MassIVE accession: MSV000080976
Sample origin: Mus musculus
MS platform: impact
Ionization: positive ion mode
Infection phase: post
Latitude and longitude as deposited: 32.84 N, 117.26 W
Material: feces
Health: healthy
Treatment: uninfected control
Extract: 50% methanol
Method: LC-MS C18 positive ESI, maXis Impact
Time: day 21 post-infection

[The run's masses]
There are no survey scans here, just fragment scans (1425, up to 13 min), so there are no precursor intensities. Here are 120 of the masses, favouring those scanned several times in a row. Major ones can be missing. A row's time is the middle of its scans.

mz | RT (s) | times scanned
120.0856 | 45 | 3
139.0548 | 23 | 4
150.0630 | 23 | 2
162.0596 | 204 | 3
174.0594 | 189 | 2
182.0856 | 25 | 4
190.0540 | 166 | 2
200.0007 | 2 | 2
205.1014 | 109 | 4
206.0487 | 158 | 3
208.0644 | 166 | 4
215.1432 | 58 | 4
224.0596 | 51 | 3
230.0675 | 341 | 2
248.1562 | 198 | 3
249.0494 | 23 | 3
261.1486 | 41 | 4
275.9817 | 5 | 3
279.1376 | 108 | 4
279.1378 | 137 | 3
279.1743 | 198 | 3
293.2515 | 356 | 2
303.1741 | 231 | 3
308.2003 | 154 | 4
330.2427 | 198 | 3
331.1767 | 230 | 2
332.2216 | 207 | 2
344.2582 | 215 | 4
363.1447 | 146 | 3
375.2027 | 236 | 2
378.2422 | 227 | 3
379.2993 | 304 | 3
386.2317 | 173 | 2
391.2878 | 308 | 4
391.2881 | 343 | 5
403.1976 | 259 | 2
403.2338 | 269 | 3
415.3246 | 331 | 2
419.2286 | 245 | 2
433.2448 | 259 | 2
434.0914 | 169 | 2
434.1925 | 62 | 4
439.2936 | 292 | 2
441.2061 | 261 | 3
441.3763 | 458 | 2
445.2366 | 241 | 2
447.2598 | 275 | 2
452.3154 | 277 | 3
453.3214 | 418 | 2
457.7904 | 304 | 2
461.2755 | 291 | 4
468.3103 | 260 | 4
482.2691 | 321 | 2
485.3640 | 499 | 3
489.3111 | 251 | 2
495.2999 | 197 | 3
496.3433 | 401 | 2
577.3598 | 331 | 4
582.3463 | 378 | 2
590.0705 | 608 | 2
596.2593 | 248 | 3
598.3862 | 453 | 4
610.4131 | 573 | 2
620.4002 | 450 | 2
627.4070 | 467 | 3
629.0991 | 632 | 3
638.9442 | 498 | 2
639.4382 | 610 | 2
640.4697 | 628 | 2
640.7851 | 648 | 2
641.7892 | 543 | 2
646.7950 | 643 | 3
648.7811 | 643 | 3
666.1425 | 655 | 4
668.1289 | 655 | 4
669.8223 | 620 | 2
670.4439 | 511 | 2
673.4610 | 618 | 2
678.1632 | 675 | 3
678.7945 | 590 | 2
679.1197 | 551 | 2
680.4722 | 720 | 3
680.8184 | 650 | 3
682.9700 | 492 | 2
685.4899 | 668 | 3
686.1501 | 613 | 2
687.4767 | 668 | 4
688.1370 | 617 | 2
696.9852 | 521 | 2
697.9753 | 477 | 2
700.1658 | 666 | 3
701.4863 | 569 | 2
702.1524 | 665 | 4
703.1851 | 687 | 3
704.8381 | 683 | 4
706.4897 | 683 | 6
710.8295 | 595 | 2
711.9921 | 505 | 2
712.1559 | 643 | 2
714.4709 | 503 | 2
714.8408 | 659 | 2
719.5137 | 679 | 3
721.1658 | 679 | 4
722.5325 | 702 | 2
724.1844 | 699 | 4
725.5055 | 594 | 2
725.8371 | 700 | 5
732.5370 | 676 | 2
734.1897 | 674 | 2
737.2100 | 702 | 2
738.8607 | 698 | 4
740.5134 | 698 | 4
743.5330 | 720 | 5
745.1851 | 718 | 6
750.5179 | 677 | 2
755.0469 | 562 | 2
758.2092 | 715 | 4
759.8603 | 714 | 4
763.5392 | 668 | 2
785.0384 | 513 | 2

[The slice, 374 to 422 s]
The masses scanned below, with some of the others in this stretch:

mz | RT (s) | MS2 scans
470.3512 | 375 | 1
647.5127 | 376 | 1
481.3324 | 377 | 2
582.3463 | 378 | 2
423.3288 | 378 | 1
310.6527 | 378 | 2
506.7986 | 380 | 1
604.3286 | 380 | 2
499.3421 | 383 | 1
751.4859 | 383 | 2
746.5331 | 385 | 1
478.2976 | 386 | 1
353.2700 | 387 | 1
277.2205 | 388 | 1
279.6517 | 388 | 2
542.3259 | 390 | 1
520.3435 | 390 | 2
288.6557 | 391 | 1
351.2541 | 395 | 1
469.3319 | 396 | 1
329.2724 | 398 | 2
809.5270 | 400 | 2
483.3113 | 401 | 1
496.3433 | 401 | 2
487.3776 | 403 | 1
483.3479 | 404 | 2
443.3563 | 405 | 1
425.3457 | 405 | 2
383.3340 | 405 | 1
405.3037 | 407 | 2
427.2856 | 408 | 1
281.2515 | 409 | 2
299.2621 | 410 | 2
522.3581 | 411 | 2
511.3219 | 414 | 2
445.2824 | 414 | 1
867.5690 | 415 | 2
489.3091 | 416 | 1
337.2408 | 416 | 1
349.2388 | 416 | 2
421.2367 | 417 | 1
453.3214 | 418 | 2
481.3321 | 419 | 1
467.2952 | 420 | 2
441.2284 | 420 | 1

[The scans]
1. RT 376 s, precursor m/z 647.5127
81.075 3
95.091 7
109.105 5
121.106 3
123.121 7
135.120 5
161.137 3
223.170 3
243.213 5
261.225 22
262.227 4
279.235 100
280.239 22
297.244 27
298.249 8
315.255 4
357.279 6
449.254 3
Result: Best ion formula, uncertain: C36H71O9+.
Peaks: m/z 243.213 C18H27+; m/z 261.225 C18H29O+; m/z 279.235 C18H31O2+; m/z 297.244 C18H33O3+

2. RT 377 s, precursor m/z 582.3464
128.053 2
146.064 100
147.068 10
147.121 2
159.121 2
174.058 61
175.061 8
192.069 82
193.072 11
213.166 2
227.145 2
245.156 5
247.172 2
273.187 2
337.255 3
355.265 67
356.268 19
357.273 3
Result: Composition C34H48NO7+; not identified further. This scan alone may not settle the call. Much of the strong signal is not assigned to this ion.

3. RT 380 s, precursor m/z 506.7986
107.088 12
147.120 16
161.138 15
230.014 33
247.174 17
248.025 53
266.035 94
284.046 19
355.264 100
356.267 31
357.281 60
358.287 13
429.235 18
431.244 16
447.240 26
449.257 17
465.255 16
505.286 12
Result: Not annotated.

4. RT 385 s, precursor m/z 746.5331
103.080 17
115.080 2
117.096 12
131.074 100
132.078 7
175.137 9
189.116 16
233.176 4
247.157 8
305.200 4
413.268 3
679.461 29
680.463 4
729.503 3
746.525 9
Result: Best ion formula, uncertain: C36H76NO14+.
Peaks: m/z 189.116 C12H15NO+•; m/z 247.157 C12H23O5+; m/z 746.525 C36H76NO14+ (precursor)

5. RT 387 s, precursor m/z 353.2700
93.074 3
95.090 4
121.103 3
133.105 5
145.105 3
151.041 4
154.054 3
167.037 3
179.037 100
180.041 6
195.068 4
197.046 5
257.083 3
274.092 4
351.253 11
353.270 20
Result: Best ion formula, uncertain: C21H37O4+. This scan alone may not settle the call. Much of the strong signal is not assigned to this ion.

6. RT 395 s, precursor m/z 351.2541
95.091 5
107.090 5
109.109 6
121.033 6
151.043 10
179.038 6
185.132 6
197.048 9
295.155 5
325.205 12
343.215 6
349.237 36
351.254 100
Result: Best ion formula, uncertain: C19H36NaO4+. Another ion of the same compound would help confirm this.

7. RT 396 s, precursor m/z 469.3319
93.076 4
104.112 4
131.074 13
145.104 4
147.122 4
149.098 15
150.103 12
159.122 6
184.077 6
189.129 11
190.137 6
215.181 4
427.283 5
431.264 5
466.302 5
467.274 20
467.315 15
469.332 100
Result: Losses from the precursor: C3H6 to 427.283.

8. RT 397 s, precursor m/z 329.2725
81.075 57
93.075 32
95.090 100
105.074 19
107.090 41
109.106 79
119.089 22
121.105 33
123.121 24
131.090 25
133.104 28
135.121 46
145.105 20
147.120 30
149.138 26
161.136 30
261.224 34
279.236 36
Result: Composition C19H37O4+; not identified further. Much of the strong signal is not assigned to this ion.

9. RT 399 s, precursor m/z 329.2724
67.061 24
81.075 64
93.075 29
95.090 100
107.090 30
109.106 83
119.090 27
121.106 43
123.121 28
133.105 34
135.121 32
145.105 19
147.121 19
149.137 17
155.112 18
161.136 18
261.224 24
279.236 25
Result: Composition C19H37O4+; not identified further. Much of the strong signal is not assigned to this ion.

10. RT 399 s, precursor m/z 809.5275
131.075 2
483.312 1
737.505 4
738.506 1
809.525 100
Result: Best ion formula, uncertain: C39H78NaO15+. Another ion of the same compound would help confirm this.

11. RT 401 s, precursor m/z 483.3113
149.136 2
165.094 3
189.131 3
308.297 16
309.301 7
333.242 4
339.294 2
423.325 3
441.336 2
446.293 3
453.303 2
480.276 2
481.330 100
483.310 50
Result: Best ion formula, uncertain: C28H44NaO5+. Another ion of the same compound would help confirm this.

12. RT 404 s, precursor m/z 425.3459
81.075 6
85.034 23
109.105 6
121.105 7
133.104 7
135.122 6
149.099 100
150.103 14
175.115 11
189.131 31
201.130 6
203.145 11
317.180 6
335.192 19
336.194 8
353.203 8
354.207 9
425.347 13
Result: Best ion formula, uncertain: C29H45O2+. Much of the strong signal is not assigned to this ion.

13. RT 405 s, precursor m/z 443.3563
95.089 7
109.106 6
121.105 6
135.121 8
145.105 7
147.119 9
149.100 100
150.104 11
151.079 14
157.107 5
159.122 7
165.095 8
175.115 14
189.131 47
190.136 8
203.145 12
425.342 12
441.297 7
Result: Composition C29H47O3+; not identified further. This scan alone may not settle the call. Much of the strong signal is not assigned to this ion.

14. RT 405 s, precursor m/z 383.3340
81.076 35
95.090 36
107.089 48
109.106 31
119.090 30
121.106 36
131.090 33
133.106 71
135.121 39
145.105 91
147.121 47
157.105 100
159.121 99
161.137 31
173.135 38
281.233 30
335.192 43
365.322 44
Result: Composition C27H43O+; not identified further. Much of the strong signal is not assigned to this ion.

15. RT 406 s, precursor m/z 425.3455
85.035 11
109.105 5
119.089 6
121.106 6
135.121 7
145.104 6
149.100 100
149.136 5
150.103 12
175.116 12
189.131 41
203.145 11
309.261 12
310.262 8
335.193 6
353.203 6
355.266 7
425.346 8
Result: Best ion formula, uncertain: C29H45O2+. Much of the strong signal is not assigned to this ion.

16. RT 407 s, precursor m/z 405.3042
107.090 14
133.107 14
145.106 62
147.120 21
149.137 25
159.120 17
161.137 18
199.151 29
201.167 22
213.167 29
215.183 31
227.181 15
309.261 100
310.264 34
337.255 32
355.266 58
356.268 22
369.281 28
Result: Tentatively methyl (3alpha)-3-hydroxy-12-oxocholan-24-oate, COC(=O)CCC(C)C1CCC2C3CCC4CC(O)CCC4(C)C3CC(=O)C12C (C25H40O4, [M+H]+).
Peaks: m/z 199.151 C15H19+; m/z 213.167 C16H21+; m/z 215.183 C16H23+; m/z 227.181 C17H23+; m/z 309.261 C23H33+; m/z 337.255 C24H33O+; m/z 355.266 C24H35O2+; m/z 369.281 C25H37O2+ (loss of 2 H2O)
Ranked candidates for C25H40O4 [M+H]+: methyl (3alpha)-3-hydroxy-12-oxocholan-24-oate, COC(=O)CCC(C)C1CCC2C3CCC4CC(O)CCC4(C)C3CC(=O)C12C: 0.52; COC1CCC2(C)C(CCC3C2CC(=O)C2(C)C(C(C)CCC(=O)O)CCC32)C1: 0.09; COC(=O)CCC(C)C1CCC2C3CCC4CCCCC4(C)C3C(O)C(=O)C12C: 0.08; COC(=O)CCC(C)C1CCC2C3C(=O)CC4CC(O)CCC4(C)C3CCC12C: 0.04; something else: 0.27

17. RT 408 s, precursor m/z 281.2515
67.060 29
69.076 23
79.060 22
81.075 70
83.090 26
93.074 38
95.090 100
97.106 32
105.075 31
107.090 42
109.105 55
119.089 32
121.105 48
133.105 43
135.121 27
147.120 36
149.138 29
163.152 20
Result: Best ion formula, uncertain: C18H33O2+. This scan alone may not settle the call. Much of the strong signal is not assigned to this ion.

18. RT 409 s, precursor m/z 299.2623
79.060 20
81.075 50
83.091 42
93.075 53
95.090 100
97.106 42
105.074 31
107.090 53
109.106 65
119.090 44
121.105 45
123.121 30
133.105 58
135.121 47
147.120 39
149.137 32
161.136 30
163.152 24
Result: Composition C18H35O3+; not identified further. This scan alone may not settle the call. Much of the strong signal is not assigned to this ion.

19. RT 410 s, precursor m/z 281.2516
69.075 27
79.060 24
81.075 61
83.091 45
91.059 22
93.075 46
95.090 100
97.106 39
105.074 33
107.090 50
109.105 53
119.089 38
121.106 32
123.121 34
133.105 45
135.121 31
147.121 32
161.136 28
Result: Best ion formula, uncertain: C18H33O2+. This scan alone may not settle the call. Much of the strong signal is not assigned to this ion.

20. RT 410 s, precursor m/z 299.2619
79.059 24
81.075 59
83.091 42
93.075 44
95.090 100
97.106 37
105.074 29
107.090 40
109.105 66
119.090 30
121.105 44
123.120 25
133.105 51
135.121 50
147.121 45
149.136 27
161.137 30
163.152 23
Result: Composition C18H35O3+; not identified further. This scan alone may not settle the call. Much of the strong signal is not assigned to this ion.

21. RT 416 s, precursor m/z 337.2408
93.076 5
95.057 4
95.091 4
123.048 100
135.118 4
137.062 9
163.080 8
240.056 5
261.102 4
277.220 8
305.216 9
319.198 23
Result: Best ion formula, uncertain: C20H33O4+. Much of the strong signal is not assigned to this ion.

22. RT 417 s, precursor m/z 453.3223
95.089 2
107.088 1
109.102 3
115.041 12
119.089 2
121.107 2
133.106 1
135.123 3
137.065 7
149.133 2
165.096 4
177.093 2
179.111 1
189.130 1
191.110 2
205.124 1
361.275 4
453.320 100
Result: C24H46NaO6+; most likely C24H46O6 as [M+Na]+. No structure assigned. This scan alone may not settle the call.
Peaks: m/z 109.102 C8H13+; m/z 115.041 C5H7O3+; m/z 149.133 C11H17+; m/z 177.093 C11H13O2+; m/z 189.130 C13H17O+; m/z 205.124 C13H17O2+; m/z 453.320 C24H46NaO6+ (precursor)

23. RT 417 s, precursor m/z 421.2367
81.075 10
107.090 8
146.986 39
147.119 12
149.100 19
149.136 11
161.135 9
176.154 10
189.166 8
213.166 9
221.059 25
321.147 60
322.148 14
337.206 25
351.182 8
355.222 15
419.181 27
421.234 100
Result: Tentatively Tri(butoxyethyl)phosphate, CCCCOCCOP(=O)(OCCOCCCC)OCCOCCCC (C18H39O7P, [M+Na]+).

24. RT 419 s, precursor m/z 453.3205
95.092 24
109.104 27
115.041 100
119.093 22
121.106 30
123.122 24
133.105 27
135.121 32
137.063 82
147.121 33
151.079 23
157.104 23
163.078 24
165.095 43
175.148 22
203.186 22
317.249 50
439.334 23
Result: Best ion formula, uncertain: C24H46NaO6+. This scan alone may not settle the call.

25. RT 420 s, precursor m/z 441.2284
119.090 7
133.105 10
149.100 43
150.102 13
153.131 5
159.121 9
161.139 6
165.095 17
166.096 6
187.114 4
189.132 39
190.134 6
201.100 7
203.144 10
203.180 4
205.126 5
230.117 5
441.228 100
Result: Composition C24H34NaO6+; not identified further. This scan alone may not settle the call.

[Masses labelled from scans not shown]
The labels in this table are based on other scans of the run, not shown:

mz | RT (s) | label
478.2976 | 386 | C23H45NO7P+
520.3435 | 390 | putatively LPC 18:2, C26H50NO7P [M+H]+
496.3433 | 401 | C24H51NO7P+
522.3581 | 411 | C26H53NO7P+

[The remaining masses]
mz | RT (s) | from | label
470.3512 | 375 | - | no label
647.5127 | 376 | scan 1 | tentatively C36H71O9+
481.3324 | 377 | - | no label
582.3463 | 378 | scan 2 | probably C34H48NO7+ (the spectrum may be mixed)
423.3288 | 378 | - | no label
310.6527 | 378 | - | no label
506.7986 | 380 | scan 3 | no label
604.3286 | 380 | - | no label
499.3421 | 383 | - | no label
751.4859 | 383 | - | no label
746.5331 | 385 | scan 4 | tentatively C36H76NO14+
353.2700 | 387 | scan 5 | tentatively C21H37O4+ (the spectrum may be mixed)
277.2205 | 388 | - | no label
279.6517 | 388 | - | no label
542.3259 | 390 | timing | probably [M+Na]+ of the molecule that gives 520.3435 (putatively LPC 18:2)
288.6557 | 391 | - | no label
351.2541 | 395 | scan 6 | tentatively C19H36NaO4+
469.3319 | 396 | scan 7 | no label
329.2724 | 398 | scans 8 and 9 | probably C19H37O4+ (the spectrum may be mixed)
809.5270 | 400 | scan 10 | tentatively C39H78NaO15+
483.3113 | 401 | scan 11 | tentatively C28H44NaO5+
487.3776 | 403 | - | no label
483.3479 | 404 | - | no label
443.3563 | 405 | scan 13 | probably C29H47O3+ (the spectrum may be mixed)
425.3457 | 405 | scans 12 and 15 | tentatively C29H45O2+ (the spectrum may be mixed)
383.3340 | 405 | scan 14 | probably C27H43O+ (the spectrum may be mixed)
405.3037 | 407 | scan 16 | tentatively methyl (3alpha)-3-hydroxy-12-oxocholan-24-oate, C25H40O4 [M+H]+
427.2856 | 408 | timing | probably [M+Na]+ of the molecule that gives 405.3037 (C25H40O4)
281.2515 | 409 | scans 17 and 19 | tentatively C18H33O2+ (the spectrum may be mixed)
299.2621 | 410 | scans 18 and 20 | probably C18H35O3+ (the spectrum may be mixed)
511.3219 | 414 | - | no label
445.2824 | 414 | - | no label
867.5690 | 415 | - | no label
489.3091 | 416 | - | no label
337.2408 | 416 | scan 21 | tentatively C20H33O4+ (the spectrum may be mixed)
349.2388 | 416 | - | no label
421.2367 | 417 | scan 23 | tentatively Tri(butoxyethyl)phosphate, C18H39O7P [M+Na]+, usually a lab contaminant
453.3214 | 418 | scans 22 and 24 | probably C24H46O6 [M+Na]+
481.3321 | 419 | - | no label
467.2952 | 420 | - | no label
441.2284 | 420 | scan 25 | probably C24H34NaO6+

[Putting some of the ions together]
- At 390 s, 2 masses probably come from one molecule, putatively LPC 18:2 (C26H50NO7P): 520.3435 [M+H]+ and 542.3259 [M+Na]+.
- At 407 s, 2 masses probably come from one molecule, tentatively methyl (3alpha)-3-hydroxy-12-oxocholan-24-oate (C25H40O4): 405.3037 [M+H]+ and 427.2856 [M+Na]+.